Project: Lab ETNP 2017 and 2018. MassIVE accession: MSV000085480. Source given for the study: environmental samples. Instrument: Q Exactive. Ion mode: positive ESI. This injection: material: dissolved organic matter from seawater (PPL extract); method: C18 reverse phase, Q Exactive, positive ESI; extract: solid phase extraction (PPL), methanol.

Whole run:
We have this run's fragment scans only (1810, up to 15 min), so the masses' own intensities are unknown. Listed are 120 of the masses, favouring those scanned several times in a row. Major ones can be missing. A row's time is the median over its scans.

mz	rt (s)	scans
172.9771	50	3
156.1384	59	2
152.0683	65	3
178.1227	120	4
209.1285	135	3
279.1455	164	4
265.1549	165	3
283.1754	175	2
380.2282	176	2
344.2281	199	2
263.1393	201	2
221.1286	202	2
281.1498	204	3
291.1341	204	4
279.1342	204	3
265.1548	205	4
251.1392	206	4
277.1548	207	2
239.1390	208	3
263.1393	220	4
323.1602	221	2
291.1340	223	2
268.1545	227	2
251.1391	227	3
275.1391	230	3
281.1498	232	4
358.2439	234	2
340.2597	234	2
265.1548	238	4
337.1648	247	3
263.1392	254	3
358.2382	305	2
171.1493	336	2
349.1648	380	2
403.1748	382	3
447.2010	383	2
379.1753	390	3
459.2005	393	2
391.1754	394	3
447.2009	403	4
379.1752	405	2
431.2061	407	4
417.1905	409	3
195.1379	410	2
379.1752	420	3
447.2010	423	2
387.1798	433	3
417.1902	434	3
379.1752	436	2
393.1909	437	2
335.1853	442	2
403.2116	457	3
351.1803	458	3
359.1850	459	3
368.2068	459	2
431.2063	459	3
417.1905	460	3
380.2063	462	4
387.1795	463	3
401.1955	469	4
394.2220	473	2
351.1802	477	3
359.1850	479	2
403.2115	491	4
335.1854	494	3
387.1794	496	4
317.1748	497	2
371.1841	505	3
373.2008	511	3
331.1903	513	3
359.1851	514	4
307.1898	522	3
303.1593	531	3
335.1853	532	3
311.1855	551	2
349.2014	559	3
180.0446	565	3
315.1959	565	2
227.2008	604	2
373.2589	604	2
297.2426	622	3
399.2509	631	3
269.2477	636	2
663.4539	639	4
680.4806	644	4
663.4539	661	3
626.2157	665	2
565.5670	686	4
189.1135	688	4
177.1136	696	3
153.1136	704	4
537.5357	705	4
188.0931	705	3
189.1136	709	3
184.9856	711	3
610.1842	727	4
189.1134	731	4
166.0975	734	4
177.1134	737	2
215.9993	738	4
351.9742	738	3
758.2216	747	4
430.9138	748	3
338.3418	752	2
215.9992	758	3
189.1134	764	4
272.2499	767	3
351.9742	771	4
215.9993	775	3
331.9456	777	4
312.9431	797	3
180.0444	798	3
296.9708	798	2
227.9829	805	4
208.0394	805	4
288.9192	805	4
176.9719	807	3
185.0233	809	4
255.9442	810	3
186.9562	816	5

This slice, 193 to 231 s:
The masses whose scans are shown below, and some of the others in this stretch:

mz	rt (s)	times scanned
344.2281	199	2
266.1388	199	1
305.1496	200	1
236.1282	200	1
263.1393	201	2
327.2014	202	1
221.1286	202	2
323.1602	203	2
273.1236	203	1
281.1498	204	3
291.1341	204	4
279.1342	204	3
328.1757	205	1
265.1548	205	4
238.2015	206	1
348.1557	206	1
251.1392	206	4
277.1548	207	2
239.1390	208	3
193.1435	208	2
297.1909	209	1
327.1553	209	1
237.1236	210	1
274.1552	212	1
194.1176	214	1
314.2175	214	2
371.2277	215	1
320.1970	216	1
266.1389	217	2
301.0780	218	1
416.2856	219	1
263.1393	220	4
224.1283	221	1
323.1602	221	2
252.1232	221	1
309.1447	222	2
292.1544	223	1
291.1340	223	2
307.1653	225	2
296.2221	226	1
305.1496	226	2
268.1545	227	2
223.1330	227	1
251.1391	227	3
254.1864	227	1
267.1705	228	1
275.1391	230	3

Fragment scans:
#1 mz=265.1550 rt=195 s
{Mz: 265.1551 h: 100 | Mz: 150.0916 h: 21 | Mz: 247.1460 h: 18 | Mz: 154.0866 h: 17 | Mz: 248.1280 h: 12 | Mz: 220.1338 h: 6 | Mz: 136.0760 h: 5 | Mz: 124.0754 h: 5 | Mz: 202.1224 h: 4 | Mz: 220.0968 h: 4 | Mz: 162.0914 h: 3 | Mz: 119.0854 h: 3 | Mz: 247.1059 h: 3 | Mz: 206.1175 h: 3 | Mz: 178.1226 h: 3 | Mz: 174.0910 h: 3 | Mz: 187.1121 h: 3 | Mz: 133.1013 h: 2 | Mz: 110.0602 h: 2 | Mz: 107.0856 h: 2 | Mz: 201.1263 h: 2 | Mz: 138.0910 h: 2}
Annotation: Composition C14H21N2O3+; not identified further. (p = 0.98).
Fragment ions:
107.0856 C8H11+ loss of C6H10N2O3
110.0602 C6H8NO+ loss of C8H13NO2
119.0854 C9H11+ loss of C5H10N2O3
124.0754 C7H10NO+ loss of C7H11NO2
133.1013 C10H13+ loss of C4H8N2O3
136.0760 C8H10NO+ loss of C6H11NO2
138.0910 C8H12NO+ loss of C6H9NO2
150.0916 C9H12NO+ loss of C5H9NO2
154.0866 C8H12NO2+ loss of C6H9NO
162.0914 C10H12NO+ loss of C4H9NO2
174.0910 C11H12NO+ loss of C3H9NO2
178.1226 C11H16NO+ loss of C3H5NO2
187.1121 C13H15O+ loss of CH6N2O2
202.1224 C13H16NO+ loss of CH5NO2
206.1175 C12H16NO2+ loss of C2H5NO
220.0968 C12H14NO3+ loss of C2H7N
220.1338 C13H18NO2+ loss of CH3NO
248.1280 C14H18NO3+ loss of NH3
265.1551 C14H21N2O3+ (precursor)

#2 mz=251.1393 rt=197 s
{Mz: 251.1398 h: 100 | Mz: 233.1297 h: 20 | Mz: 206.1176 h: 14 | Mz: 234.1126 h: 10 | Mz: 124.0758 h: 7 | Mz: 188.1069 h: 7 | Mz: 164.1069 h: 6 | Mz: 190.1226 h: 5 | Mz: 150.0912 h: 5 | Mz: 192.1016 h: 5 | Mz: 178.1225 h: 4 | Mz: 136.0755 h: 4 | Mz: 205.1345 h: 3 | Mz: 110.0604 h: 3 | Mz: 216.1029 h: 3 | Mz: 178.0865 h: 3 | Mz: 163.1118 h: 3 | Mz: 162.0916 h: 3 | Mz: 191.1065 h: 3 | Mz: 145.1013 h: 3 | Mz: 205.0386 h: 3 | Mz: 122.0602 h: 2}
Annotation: C13H19N2O3+; most likely C13H18N2O3 as [M+H]+. No structure assigned. (p = 0.71).
Fragment ions:
110.0604 C6H8NO+ loss of C7H11NO2
122.0602 C7H8NO+ loss of C6H11NO2
124.0758 C7H10NO+ loss of C6H9NO2
136.0755 C8H10NO+ loss of C5H9NO2
145.1013 C11H13+ loss of C2H6N2O3
150.0912 C9H12NO+ loss of C4H7NO2
162.0916 C10H12NO+ loss of C3H7NO2
163.1118 C11H15O+ loss of C2H4N2O2
164.1069 C10H14NO+ loss of C3H5NO2
178.0865 C10H12NO2+ loss of C3H7NO
178.1225 C11H16NO+ loss of C2H3NO2
188.1069 C12H14NO+ loss of CH5NO2
190.1226 C12H16NO+ loss of CH3NO2
191.1065 C12H15O2+ loss of CH4N2O
192.1016 C11H14NO2+ loss of C2H5NO
205.1345 C12H17N2O+ loss of CH2O2
206.1176 C12H16NO2+ loss of CH3NO
216.1029 C13H14NO2+ loss of H2O + NH3
233.1297 C13H17N2O2+ loss of H2O
234.1126 C13H16NO3+ loss of NH3
251.1398 C13H19N2O3+ (precursor)

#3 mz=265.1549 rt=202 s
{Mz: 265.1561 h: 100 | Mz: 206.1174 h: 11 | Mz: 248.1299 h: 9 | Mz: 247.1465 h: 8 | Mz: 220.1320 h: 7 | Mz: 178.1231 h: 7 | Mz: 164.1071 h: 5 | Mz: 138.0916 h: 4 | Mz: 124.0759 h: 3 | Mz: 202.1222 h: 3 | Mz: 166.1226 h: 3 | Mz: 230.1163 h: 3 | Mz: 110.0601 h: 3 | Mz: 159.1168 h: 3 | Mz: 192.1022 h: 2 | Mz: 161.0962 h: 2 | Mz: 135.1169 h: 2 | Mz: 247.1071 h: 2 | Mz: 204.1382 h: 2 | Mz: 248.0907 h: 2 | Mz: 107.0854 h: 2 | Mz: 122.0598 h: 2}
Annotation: Composition C14H21N2O3+; not identified further. (p = 1.00).
Fragment ions:
107.0854 C8H11+ loss of C6H10N2O3
110.0601 C6H8NO+ loss of C8H13NO2
122.0598 C7H8NO+ loss of C7H13NO2
124.0759 C7H10NO+ loss of C7H11NO2
135.1169 C10H15+ loss of C4H6N2O3
138.0916 C8H12NO+ loss of C6H9NO2
159.1168 C12H15+ loss of C2H6N2O3
161.0962 C11H13O+ loss of C3H8N2O2
164.1071 C10H14NO+ loss of C4H7NO2
166.1226 C10H16NO+ loss of C4H5NO2
178.1231 C11H16NO+ loss of C3H5NO2
192.1022 C11H14NO2+ loss of C3H7NO
202.1222 C13H16NO+ loss of CH5NO2
204.1382 C13H18NO+ loss of CH3NO2
206.1174 C12H16NO2+ loss of C2H5NO
265.1561 C14H21N2O3+ (precursor)

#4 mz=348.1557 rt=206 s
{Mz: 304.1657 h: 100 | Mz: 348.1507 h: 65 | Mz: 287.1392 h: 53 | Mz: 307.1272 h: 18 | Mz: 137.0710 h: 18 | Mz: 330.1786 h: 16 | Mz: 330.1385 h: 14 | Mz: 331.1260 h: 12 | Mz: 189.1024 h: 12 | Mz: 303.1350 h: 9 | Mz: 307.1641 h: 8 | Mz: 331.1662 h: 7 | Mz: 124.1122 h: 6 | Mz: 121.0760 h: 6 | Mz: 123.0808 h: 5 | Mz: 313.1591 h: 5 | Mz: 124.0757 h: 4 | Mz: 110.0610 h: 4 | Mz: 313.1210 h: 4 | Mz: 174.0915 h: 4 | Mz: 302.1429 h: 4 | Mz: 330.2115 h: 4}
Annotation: C17H22N3O5+; most likely C17H21N3O5 as [M+H]+. No structure assigned. (p = 0.81).
Fragment ions:
110.0610 C6H8NO+
121.0760 C7H9N2+
123.0808 C8H11O+
124.0757 C7H10NO+
124.1122 C8H14N+
137.0710 C7H9N2O+
189.1024 C11H13N2O+ loss of C6H9NO4
287.1392 C16H19N2O3+ loss of CH3NO2
303.1350 C16H19N2O4+ loss of CH3NO
304.1657 C16H22N3O3+ loss of CO2

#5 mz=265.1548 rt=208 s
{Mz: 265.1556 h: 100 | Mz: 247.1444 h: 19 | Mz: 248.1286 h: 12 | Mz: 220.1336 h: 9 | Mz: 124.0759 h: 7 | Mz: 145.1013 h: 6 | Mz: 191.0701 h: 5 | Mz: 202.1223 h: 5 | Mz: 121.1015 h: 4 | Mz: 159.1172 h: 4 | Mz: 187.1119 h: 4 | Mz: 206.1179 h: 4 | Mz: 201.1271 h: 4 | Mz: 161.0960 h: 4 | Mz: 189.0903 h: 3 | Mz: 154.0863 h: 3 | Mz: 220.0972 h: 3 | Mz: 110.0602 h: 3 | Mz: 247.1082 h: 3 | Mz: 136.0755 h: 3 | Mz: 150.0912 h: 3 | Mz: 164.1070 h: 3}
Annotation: Composition C14H21N2O3+; not identified further. (p = 0.99).
Fragment ions:
110.0602 C6H8NO+ loss of C8H13NO2
121.1015 C9H13+ loss of C5H8N2O3
124.0759 C7H10NO+ loss of C7H11NO2
136.0755 C8H10NO+ loss of C6H11NO2
145.1013 C11H13+ loss of C3H8N2O3
150.0912 C9H12NO+ loss of C5H9NO2
154.0863 C8H12NO2+ loss of C6H9NO
159.1172 C12H15+ loss of C2H6N2O3
161.0960 C11H13O+ loss of C3H8N2O2
164.1070 C10H14NO+ loss of C4H7NO2
187.1119 C13H15O+ loss of CH6N2O2
189.0903 C12H13O2+ loss of C2H8N2O
191.0701 C11H11O3+ loss of C3H10N2
202.1223 C13H16NO+ loss of CH5NO2
206.1179 C12H16NO2+ loss of C2H5NO
220.0972 C12H14NO3+ loss of C2H7N
220.1336 C13H18NO2+ loss of CH3NO
247.1444 C14H19N2O2+ loss of H2O
248.1286 C14H18NO3+ loss of NH3
265.1556 C14H21N2O3+ (precursor)

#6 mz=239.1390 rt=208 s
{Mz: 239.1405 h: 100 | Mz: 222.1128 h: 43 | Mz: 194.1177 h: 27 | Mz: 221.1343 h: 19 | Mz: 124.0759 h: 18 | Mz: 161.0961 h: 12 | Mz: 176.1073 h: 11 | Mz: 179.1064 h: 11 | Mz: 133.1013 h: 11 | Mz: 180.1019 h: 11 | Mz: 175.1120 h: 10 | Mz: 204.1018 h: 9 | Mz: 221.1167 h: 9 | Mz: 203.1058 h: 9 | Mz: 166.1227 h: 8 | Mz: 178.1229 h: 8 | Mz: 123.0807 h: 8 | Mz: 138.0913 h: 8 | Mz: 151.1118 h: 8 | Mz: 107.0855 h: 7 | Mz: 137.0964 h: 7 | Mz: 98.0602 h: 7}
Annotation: Composition C12H19N2O3+; not identified further. (p = 0.96).
Fragment ions:
98.0602 C5H8NO+ loss of C7H11NO2
107.0855 C8H11+ loss of C4H8N2O3
123.0807 C8H11O+ loss of C4H8N2O2
124.0759 C7H10NO+ loss of C5H9NO2
133.1013 C10H13+ loss of C2H6N2O3
137.0964 C9H13O+ loss of C3H6N2O2
138.0913 C8H12NO+ loss of C4H7NO2
151.1118 C10H15O+ loss of C2H4N2O2
161.0961 C11H13O+ loss of CH6N2O2
166.1227 C10H16NO+ loss of C2H3NO2
176.1073 C11H14NO+ loss of CH5NO2
178.1229 C11H16NO+ loss of CH3NO2
179.1064 C11H15O2+ loss of CH4N2O
180.1019 C10H14NO2+ loss of C2H5NO
194.1177 C11H16NO2+ loss of CH3NO
204.1018 C12H14NO2+ loss of H2O + NH3
222.1128 C12H16NO3+ loss of NH3
239.1405 C12H19N2O3+ (precursor)

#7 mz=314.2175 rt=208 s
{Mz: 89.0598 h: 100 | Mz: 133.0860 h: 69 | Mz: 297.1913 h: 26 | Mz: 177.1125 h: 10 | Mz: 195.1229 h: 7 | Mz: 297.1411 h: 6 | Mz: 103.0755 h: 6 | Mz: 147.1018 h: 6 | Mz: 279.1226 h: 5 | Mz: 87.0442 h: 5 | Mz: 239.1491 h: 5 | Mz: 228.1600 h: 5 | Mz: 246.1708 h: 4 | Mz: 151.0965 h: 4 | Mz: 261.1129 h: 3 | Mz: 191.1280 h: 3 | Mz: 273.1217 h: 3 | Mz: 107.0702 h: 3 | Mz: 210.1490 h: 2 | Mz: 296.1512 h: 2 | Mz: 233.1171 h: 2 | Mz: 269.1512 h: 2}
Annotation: C13H32NO7+; most likely C13H28O7 as [M+NH4]+. No structure assigned. (p = 0.98).
Fragment ions:
87.0442 C4H7O2+
89.0598 C4H9O2+
103.0755 C5H11O2+
133.0860 C6H13O3+
147.1018 C7H15O3+
195.1229 C8H19O5+ loss of C5H13NO2
228.1600 C12H22NO3+
239.1491 C10H23O6+ loss of C3H9NO
246.1708 C12H24NO4+
297.1913 C13H29O7+ loss of NH3

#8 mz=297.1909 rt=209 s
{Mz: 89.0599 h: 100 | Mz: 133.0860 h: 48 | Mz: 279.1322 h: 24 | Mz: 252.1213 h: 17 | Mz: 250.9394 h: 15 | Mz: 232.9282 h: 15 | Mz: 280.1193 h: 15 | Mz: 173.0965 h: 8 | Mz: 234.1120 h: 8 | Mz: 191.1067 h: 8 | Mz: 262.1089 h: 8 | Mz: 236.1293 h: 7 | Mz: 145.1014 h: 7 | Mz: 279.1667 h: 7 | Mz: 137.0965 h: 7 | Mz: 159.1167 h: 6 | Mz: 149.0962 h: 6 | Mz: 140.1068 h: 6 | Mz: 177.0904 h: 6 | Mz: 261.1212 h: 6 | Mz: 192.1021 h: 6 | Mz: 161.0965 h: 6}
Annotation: C13H29O7+; most likely C13H28O7 as [M+H]+. No structure assigned. (p = 0.92).
Fragment ions:
89.0599 C4H9O2+
133.0860 C6H13O3+ loss of C7H16O4
137.0965 C9H13O+
145.1014 C11H13+
149.0962 C10H13O+
159.1167 C12H15+
161.0965 C11H13O+
Candidates for C13H28O7 [M+H]+, with the chance of each:
hexaethylene glycol monomethyl ether, COCCOCCOCCOCCOCCOCCO, p=0.14
other, p=0.86

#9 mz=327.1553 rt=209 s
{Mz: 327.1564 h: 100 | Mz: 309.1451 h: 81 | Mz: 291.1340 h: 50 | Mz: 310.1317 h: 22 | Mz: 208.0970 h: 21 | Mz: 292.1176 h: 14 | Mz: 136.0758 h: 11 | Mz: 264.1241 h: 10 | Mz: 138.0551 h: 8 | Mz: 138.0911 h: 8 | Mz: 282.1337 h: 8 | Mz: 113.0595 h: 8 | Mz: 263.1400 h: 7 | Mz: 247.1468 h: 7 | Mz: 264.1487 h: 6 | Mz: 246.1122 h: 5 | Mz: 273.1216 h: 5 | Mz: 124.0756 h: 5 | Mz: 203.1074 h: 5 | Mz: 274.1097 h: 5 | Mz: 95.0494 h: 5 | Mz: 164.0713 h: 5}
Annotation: C15H23N2O6+; most likely C15H22N2O6 as [M+H]+. No structure assigned. (p = 0.84).
Fragment ions:
95.0494 C6H7O+
113.0595 C6H9O2+
124.0756 C7H10NO+
136.0758 C8H10NO+ loss of C7H13NO5
138.0551 C7H8NO2+ loss of C8H15NO4
138.0911 C8H12NO+ loss of C7H11NO5
164.0713 C9H10NO2+ loss of C6H13NO4
203.1074 C13H15O2+ loss of C2H8N2O4
208.0970 C11H14NO3+ loss of C4H9NO3
246.1122 C14H16NO3+
263.1400 C14H19N2O3+ loss of CH2O2 + H2O
264.1241 C14H18NO4+ loss of CH5NO2
282.1337 C14H20NO5+ loss of CH3NO
291.1340 C15H19N2O4+ loss of 2 H2O
292.1176 C15H18NO5+ loss of H2O + NH3
309.1451 C15H21N2O5+ loss of H2O
327.1564 C15H23N2O6+ (precursor)

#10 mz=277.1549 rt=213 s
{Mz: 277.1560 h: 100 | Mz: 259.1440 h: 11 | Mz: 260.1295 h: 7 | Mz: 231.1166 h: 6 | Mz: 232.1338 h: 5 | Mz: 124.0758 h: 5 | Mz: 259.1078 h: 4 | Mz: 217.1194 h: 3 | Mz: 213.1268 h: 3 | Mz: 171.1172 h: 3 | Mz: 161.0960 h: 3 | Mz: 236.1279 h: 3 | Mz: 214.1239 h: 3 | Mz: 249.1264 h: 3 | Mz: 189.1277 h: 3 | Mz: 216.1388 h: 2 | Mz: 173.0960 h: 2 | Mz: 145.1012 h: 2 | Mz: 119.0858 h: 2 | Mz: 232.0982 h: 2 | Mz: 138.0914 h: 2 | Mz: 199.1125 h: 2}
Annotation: Composition C15H21N2O3+; not identified further. (p = 0.99).
Fragment ions:
119.0858 C9H11+ loss of C6H10N2O3
124.0758 C7H10NO+ loss of C8H11NO2
138.0914 C8H12NO+ loss of C7H9NO2
145.1012 C11H13+ loss of C4H8N2O3
161.0960 C11H13O+ loss of C4H8N2O2
171.1172 C13H15+ loss of C2H6N2O3
173.0960 C12H13O+ loss of C3H8N2O2
189.1277 C13H17O+ loss of C2H4N2O2
199.1125 C14H15O+ loss of CH6N2O2
216.1388 C14H18NO+ loss of CH3NO2
232.1338 C14H18NO2+ loss of CH3NO
236.1279 C13H18NO3+ loss of C2H3N
259.1440 C15H19N2O2+ loss of H2O
260.1295 C15H18NO3+ loss of NH3
277.1560 C15H21N2O3+ (precursor)

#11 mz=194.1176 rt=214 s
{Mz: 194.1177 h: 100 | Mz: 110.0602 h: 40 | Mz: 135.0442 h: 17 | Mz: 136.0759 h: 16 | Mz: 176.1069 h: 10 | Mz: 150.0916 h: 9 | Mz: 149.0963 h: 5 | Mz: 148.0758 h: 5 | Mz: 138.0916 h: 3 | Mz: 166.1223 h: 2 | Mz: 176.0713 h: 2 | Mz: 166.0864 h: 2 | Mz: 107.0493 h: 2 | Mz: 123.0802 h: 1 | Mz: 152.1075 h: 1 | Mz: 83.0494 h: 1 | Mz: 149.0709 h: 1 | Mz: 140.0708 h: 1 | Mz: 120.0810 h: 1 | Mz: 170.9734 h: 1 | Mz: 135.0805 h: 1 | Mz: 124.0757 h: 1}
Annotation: Composition C11H16NO2+; not identified further. (p = 1.00).
Fragment ions:
107.0493 C7H7O+ loss of C4H9NO
110.0602 C6H8NO+ loss of C5H8O
135.0442 C8H7O2+ loss of C3H9N
136.0759 C8H10NO+ loss of C3H6O
138.0916 C8H12NO+ loss of C3H4O
148.0758 C9H10NO+ loss of C2H6O
149.0963 C10H13O+ loss of CH3NO
150.0916 C9H12NO+ loss of C2H4O
166.0864 C9H12NO2+ loss of C2H4
166.1223 C10H16NO+ loss of CO
176.1069 C11H14NO+ loss of H2O
194.1177 C11H16NO2+ (precursor)

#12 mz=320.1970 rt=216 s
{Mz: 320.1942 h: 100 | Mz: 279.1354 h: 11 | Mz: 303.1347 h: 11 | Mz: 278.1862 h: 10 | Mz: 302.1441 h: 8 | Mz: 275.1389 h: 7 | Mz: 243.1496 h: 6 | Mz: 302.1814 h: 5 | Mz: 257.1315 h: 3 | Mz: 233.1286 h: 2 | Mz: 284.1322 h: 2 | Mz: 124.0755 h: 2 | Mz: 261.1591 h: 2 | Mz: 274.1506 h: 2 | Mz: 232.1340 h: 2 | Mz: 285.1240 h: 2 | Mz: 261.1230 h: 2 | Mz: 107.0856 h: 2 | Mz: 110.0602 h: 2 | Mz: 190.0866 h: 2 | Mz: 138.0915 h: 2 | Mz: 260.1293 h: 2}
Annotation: Mass differences fit C2H2O to 278.1862, C2H7N to 275.1389, C3H9N to 261.1230. By mass alone: 138.0915 C8H12NO+, 110.0602 C6H8NO+, 107.0856 C8H11+.

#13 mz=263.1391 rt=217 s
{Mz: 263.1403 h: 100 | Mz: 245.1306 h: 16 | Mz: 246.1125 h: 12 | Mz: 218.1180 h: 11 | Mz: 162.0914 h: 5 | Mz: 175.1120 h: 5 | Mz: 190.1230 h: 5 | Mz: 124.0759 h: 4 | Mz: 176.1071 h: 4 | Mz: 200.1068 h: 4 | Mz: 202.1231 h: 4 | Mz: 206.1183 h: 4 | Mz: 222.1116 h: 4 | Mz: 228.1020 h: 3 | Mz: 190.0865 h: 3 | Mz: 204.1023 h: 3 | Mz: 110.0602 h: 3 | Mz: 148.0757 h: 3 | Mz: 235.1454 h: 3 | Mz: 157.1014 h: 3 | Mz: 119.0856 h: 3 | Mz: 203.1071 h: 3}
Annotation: Composition C14H19N2O3+; not identified further. (p = 0.99).
Fragment ions:
110.0602 C6H8NO+ loss of C8H11NO2
119.0856 C9H11+ loss of C5H8N2O3
124.0759 C7H10NO+ loss of C7H9NO2
148.0757 C9H10NO+ loss of C5H9NO2
157.1014 C12H13+ loss of C2H6N2O3
162.0914 C10H12NO+ loss of C4H7NO2
175.1120 C12H15O+ loss of C2H4N2O2
176.1071 C11H14NO+ loss of C3H5NO2
190.0865 C11H12NO2+ loss of C3H7NO
190.1230 C12H16NO+ loss of C2H3NO2
200.1068 C13H14NO+ loss of CH5NO2
202.1231 C13H16NO+ loss of CH3NO2
203.1071 C13H15O2+ loss of CH4N2O
204.1023 C12H14NO2+ loss of C2H5NO
206.1183 C12H16NO2+ loss of C2H3NO
218.1180 C13H16NO2+ loss of CH3NO
228.1020 C14H14NO2+ loss of H2O + NH3
235.1454 C13H19N2O2+ loss of CO
246.1125 C14H16NO3+ loss of NH3
263.1403 C14H19N2O3+ (precursor)

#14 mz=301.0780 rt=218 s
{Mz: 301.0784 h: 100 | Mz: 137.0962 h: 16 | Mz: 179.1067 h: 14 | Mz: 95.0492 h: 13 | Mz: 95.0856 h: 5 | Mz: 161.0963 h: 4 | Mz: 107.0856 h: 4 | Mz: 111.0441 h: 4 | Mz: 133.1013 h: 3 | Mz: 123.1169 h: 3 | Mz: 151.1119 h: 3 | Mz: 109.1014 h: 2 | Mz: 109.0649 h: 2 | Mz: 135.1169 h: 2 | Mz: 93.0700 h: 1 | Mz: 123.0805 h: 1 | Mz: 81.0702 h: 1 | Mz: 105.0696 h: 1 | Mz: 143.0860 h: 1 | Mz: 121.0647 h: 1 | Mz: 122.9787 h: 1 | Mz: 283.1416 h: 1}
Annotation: Formula candidates: C13H18ClN2O2S+, score 0.13. By mass alone: 137.0962 C9H13O+, 123.0805 C8H11O+, 111.0441 C6H7O2+, 109.0649 C7H9O+, 107.0856 C8H11+, 105.0696 C8H9+, 95.0856 C7H11+, 95.0492 C6H7O+, 93.0700 C7H9+, 81.0702 C6H9+.

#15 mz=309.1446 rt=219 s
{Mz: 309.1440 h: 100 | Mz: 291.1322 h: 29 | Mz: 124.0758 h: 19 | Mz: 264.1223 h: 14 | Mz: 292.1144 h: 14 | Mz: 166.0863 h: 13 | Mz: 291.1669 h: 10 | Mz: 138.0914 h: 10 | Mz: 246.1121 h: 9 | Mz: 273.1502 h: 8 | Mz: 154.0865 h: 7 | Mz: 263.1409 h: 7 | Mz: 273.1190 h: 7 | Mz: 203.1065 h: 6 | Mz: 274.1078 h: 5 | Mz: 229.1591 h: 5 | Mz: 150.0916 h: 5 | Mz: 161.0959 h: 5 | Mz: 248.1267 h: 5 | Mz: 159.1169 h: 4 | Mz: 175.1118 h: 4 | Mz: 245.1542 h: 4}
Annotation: Composition C15H21N2O5+; not identified further. (p = 0.98).
Fragment ions:
124.0758 C7H10NO+ loss of C8H11NO4
138.0914 C8H12NO+ loss of C7H9NO4
150.0916 C9H12NO+ loss of C6H9NO4
154.0865 C8H12NO2+ loss of C7H9NO3
159.1169 C12H15+ loss of C3H6N2O5
161.0959 C11H13O+ loss of C4H8N2O4
166.0863 C9H12NO2+ loss of C6H9NO3
175.1118 C12H15O+ loss of C3H6N2O4
203.1065 C13H15O2+ loss of C2H6N2O3
246.1121 C14H16NO3+ loss of CH5NO2
264.1223 C14H18NO4+ loss of CH3NO
274.1078 C15H16NO4+ loss of H2O + NH3
309.1440 C15H21N2O5+ (precursor)

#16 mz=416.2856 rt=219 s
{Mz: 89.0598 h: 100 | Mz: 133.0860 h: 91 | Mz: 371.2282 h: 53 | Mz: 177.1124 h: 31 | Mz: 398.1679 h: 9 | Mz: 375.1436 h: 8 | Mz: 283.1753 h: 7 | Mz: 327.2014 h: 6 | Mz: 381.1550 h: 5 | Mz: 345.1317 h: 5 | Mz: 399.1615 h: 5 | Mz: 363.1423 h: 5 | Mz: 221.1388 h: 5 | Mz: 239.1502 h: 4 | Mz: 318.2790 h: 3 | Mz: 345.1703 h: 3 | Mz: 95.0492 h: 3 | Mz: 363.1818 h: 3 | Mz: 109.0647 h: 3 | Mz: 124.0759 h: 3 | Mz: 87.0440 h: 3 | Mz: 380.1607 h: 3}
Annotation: C18H42NO9+; most likely C18H38O9 as [M+NH4]+. No structure assigned. (p = 0.81). Likely class: Organooxygen compounds.
Fragment ions:
89.0598 C4H9O2+
133.0860 C6H13O3+
177.1124 C8H17O4+
221.1388 C10H21O5+
283.1753 C12H27O7+ loss of C6H15NO2
327.2014 C14H31O8+ loss of C4H11NO
371.2282 C16H35O9+ loss of C2H7N
Candidates for C18H38O9 [M+NH4]+, with the chance of each:
3,6,9,12,15,18,21,24-octaoxahexacosan-1-ol, CCOCCOCCOCCOCCOCCOCCOCCOCCO, p=0.41
other, p=0.59

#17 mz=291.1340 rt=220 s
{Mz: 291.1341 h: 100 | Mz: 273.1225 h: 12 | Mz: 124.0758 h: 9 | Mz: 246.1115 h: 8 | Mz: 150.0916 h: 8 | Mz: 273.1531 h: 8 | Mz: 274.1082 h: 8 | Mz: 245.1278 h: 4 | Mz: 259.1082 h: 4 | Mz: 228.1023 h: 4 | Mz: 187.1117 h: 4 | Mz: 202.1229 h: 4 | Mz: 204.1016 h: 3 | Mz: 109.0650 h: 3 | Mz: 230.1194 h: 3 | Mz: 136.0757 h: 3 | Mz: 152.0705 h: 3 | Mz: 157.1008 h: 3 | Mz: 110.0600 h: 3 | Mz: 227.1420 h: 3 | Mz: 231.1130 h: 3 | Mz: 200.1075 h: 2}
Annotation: Composition C15H19N2O4+; not identified further. (p = 0.99).
Fragment ions:
109.0650 C7H9O+ loss of C8H10N2O3
110.0600 C6H8NO+ loss of C9H11NO3
124.0758 C7H10NO+ loss of C8H9NO3
136.0757 C8H10NO+ loss of C7H9NO3
150.0916 C9H12NO+ loss of C6H7NO3
152.0705 C8H10NO2+ loss of C7H9NO2
157.1008 C12H13+ loss of C3H6N2O4
187.1117 C13H15O+ loss of C2H4N2O3
200.1075 C13H14NO+ loss of C2H5NO3
202.1229 C13H16NO+ loss of C2H3NO3
204.1016 C12H14NO2+ loss of C3H5NO2
228.1023 C14H14NO2+ loss of CH5NO2
231.1130 C13H15N2O2+ loss of C2H4O2
245.1278 C14H17N2O2+ loss of CH2O2
259.1082 C14H15N2O3+ loss of CH4O
273.1225 C15H17N2O3+ loss of H2O
274.1082 C15H16NO4+ loss of NH3
291.1341 C15H19N2O4+ (precursor)

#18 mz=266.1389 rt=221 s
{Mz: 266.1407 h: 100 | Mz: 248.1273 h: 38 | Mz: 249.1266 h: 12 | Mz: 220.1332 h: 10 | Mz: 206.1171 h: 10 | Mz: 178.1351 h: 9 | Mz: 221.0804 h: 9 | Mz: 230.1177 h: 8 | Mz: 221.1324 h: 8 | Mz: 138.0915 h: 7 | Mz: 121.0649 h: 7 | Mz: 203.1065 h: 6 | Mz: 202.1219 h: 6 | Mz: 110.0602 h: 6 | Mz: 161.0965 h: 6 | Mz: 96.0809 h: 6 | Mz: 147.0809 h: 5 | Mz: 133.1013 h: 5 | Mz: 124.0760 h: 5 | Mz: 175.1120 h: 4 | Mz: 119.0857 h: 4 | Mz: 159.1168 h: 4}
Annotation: Mass differences fit H2O to 248.1273, C2H7N to 221.0804, CH2O2 to 220.1332, C2H4O2 to 206.1171. By mass alone: 159.1168 C12H15+, 138.0915 C8H12NO+, 133.1013 C10H13+, 124.0760 C7H10NO+, 121.0649 C8H9O+, 119.0857 C9H11+, 110.0602 C6H8NO+, 96.0809 C6H10N+.

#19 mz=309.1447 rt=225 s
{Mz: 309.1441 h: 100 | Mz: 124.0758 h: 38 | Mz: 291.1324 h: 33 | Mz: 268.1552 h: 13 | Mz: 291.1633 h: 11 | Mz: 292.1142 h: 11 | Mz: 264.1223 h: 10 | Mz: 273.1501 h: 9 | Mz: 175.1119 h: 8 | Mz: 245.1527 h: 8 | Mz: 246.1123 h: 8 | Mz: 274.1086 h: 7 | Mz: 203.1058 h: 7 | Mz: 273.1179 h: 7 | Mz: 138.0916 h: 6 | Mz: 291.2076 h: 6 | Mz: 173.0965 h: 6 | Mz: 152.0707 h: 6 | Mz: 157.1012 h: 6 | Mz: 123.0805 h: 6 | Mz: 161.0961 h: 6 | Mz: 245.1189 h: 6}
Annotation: Composition C15H21N2O5+; not identified further. (p = 0.98).
Fragment ions:
123.0805 C8H11O+ loss of C7H10N2O4
124.0758 C7H10NO+ loss of C8H11NO4
138.0916 C8H12NO+ loss of C7H9NO4
152.0707 C8H10NO2+ loss of C7H11NO3
157.1012 C12H13+ loss of C3H8N2O5
161.0961 C11H13O+ loss of C4H8N2O4
173.0965 C12H13O+ loss of C3H8N2O4
175.1119 C12H15O+ loss of C3H6N2O4
246.1123 C14H16NO3+ loss of CH5NO2
264.1223 C14H18NO4+ loss of CH3NO
274.1086 C15H16NO4+ loss of H2O + NH3
309.1441 C15H21N2O5+ (precursor)

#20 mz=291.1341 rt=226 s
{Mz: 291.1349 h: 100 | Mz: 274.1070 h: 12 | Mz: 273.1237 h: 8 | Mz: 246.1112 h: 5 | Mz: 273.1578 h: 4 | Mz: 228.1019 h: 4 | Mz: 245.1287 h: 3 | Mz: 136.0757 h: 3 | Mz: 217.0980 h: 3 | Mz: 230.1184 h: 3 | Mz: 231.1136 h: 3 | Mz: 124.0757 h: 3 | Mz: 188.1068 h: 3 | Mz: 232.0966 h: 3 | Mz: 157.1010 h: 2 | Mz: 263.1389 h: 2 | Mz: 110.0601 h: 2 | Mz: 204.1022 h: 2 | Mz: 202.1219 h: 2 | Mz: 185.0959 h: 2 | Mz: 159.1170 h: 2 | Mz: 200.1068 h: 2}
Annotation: Composition C15H19N2O4+; not identified further. (p = 1.00).
Fragment ions:
110.0601 C6H8NO+ loss of C9H11NO3
124.0757 C7H10NO+ loss of C8H9NO3
136.0757 C8H10NO+ loss of C7H9NO3
157.1010 C12H13+ loss of C3H6N2O4
159.1170 C12H15+ loss of C3H4N2O4
185.0959 C13H13O+ loss of C2H6N2O3
188.1068 C12H14NO+ loss of C3H5NO3
200.1068 C13H14NO+ loss of C2H5NO3
202.1219 C13H16NO+ loss of C2H3NO3
204.1022 C12H14NO2+ loss of C3H5NO2
217.0980 C12H13N2O2+ loss of C3H6O2
228.1019 C14H14NO2+ loss of CH5NO2
230.1184 C14H16NO2+ loss of CH3NO2
231.1136 C13H15N2O2+ loss of C2H4O2
232.0966 C13H14NO3+ loss of C2H5NO
245.1287 C14H17N2O2+ loss of CH2O2
263.1389 C14H19N2O3+ loss of CO
273.1237 C15H17N2O3+ loss of H2O
274.1070 C15H16NO4+ loss of NH3
291.1349 C15H19N2O4+ (precursor)

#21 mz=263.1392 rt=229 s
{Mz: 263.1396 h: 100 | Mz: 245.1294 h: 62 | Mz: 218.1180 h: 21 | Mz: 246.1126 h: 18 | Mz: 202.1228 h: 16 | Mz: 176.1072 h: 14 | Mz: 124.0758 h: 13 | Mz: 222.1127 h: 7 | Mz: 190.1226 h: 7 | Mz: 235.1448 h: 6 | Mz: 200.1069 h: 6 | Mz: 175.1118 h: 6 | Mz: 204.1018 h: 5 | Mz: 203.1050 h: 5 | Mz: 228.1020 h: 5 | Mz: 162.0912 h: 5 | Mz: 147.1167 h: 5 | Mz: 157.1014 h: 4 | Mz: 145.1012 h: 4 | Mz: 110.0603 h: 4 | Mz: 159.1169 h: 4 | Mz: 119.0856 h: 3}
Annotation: Composition C14H19N2O3+; not identified further. (p = 0.99).
Fragment ions:
110.0603 C6H8NO+ loss of C8H11NO2
119.0856 C9H11+ loss of C5H8N2O3
124.0758 C7H10NO+ loss of C7H9NO2
145.1012 C11H13+ loss of C3H6N2O3
147.1167 C11H15+ loss of C3H4N2O3
157.1014 C12H13+ loss of C2H6N2O3
159.1169 C12H15+ loss of C2H4N2O3
162.0912 C10H12NO+ loss of C4H7NO2
175.1118 C12H15O+ loss of C2H4N2O2
176.1072 C11H14NO+ loss of C3H5NO2
190.1226 C12H16NO+ loss of C2H3NO2
200.1069 C13H14NO+ loss of CH5NO2
202.1228 C13H16NO+ loss of CH3NO2
204.1018 C12H14NO2+ loss of C2H5NO
218.1180 C13H16NO2+ loss of CH3NO
222.1127 C12H16NO3+ loss of C2H3N
228.1020 C14H14NO2+ loss of H2O + NH3
235.1448 C13H19N2O2+ loss of CO
245.1294 C14H17N2O2+ loss of H2O
246.1126 C14H16NO3+ loss of NH3
263.1396 C14H19N2O3+ (precursor)

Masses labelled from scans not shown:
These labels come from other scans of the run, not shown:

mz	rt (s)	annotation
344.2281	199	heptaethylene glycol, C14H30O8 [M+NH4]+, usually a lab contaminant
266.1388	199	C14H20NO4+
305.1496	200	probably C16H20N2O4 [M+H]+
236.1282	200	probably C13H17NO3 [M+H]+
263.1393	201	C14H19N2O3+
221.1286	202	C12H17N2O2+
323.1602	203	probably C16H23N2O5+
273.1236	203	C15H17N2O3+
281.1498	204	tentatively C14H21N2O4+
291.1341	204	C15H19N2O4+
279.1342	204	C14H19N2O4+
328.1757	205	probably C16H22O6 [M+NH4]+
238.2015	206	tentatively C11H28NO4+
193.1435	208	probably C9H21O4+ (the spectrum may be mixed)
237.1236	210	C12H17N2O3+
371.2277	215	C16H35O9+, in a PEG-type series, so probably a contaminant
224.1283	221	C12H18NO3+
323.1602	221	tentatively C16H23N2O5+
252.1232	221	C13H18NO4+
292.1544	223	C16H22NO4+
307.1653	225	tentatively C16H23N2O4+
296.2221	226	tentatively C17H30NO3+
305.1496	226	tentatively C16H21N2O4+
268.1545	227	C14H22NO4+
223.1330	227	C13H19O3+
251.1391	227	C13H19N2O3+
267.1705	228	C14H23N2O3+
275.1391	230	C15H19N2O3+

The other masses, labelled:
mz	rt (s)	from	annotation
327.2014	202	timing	probably [M+H]+ of the molecule that gives 344.2281 (heptaethylene glycol), usually a lab contaminant
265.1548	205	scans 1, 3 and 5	C14H21N2O3+
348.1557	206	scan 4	probably C17H21N3O5 [M+H]+
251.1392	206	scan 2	probably C13H18N2O3 [M+H]+
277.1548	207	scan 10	C15H21N2O3+
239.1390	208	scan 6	C12H19N2O3+
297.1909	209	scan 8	probably C13H28O7 [M+H]+
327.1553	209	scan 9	probably C15H22N2O6 [M+H]+
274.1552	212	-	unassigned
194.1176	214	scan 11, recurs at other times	C11H16NO2+ (perhaps background, or a peak's tail)
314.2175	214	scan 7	probably C13H28O7 [M+NH4]+
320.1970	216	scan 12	unassigned
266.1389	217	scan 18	unassigned
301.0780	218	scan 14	unassigned
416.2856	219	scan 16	probably C18H38O9 [M+NH4]+
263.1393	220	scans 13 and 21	C14H19N2O3+
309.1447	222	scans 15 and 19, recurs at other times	C15H21N2O5+ (perhaps background, or a peak's tail)
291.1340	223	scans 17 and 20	C15H19N2O4+
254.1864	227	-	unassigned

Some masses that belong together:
- At 199 s, 2 masses probably come from one molecule, heptaethylene glycol (C14H30O8), usually a lab contaminant: 344.2281 [M+NH4]+ and 327.2014 [M+H]+.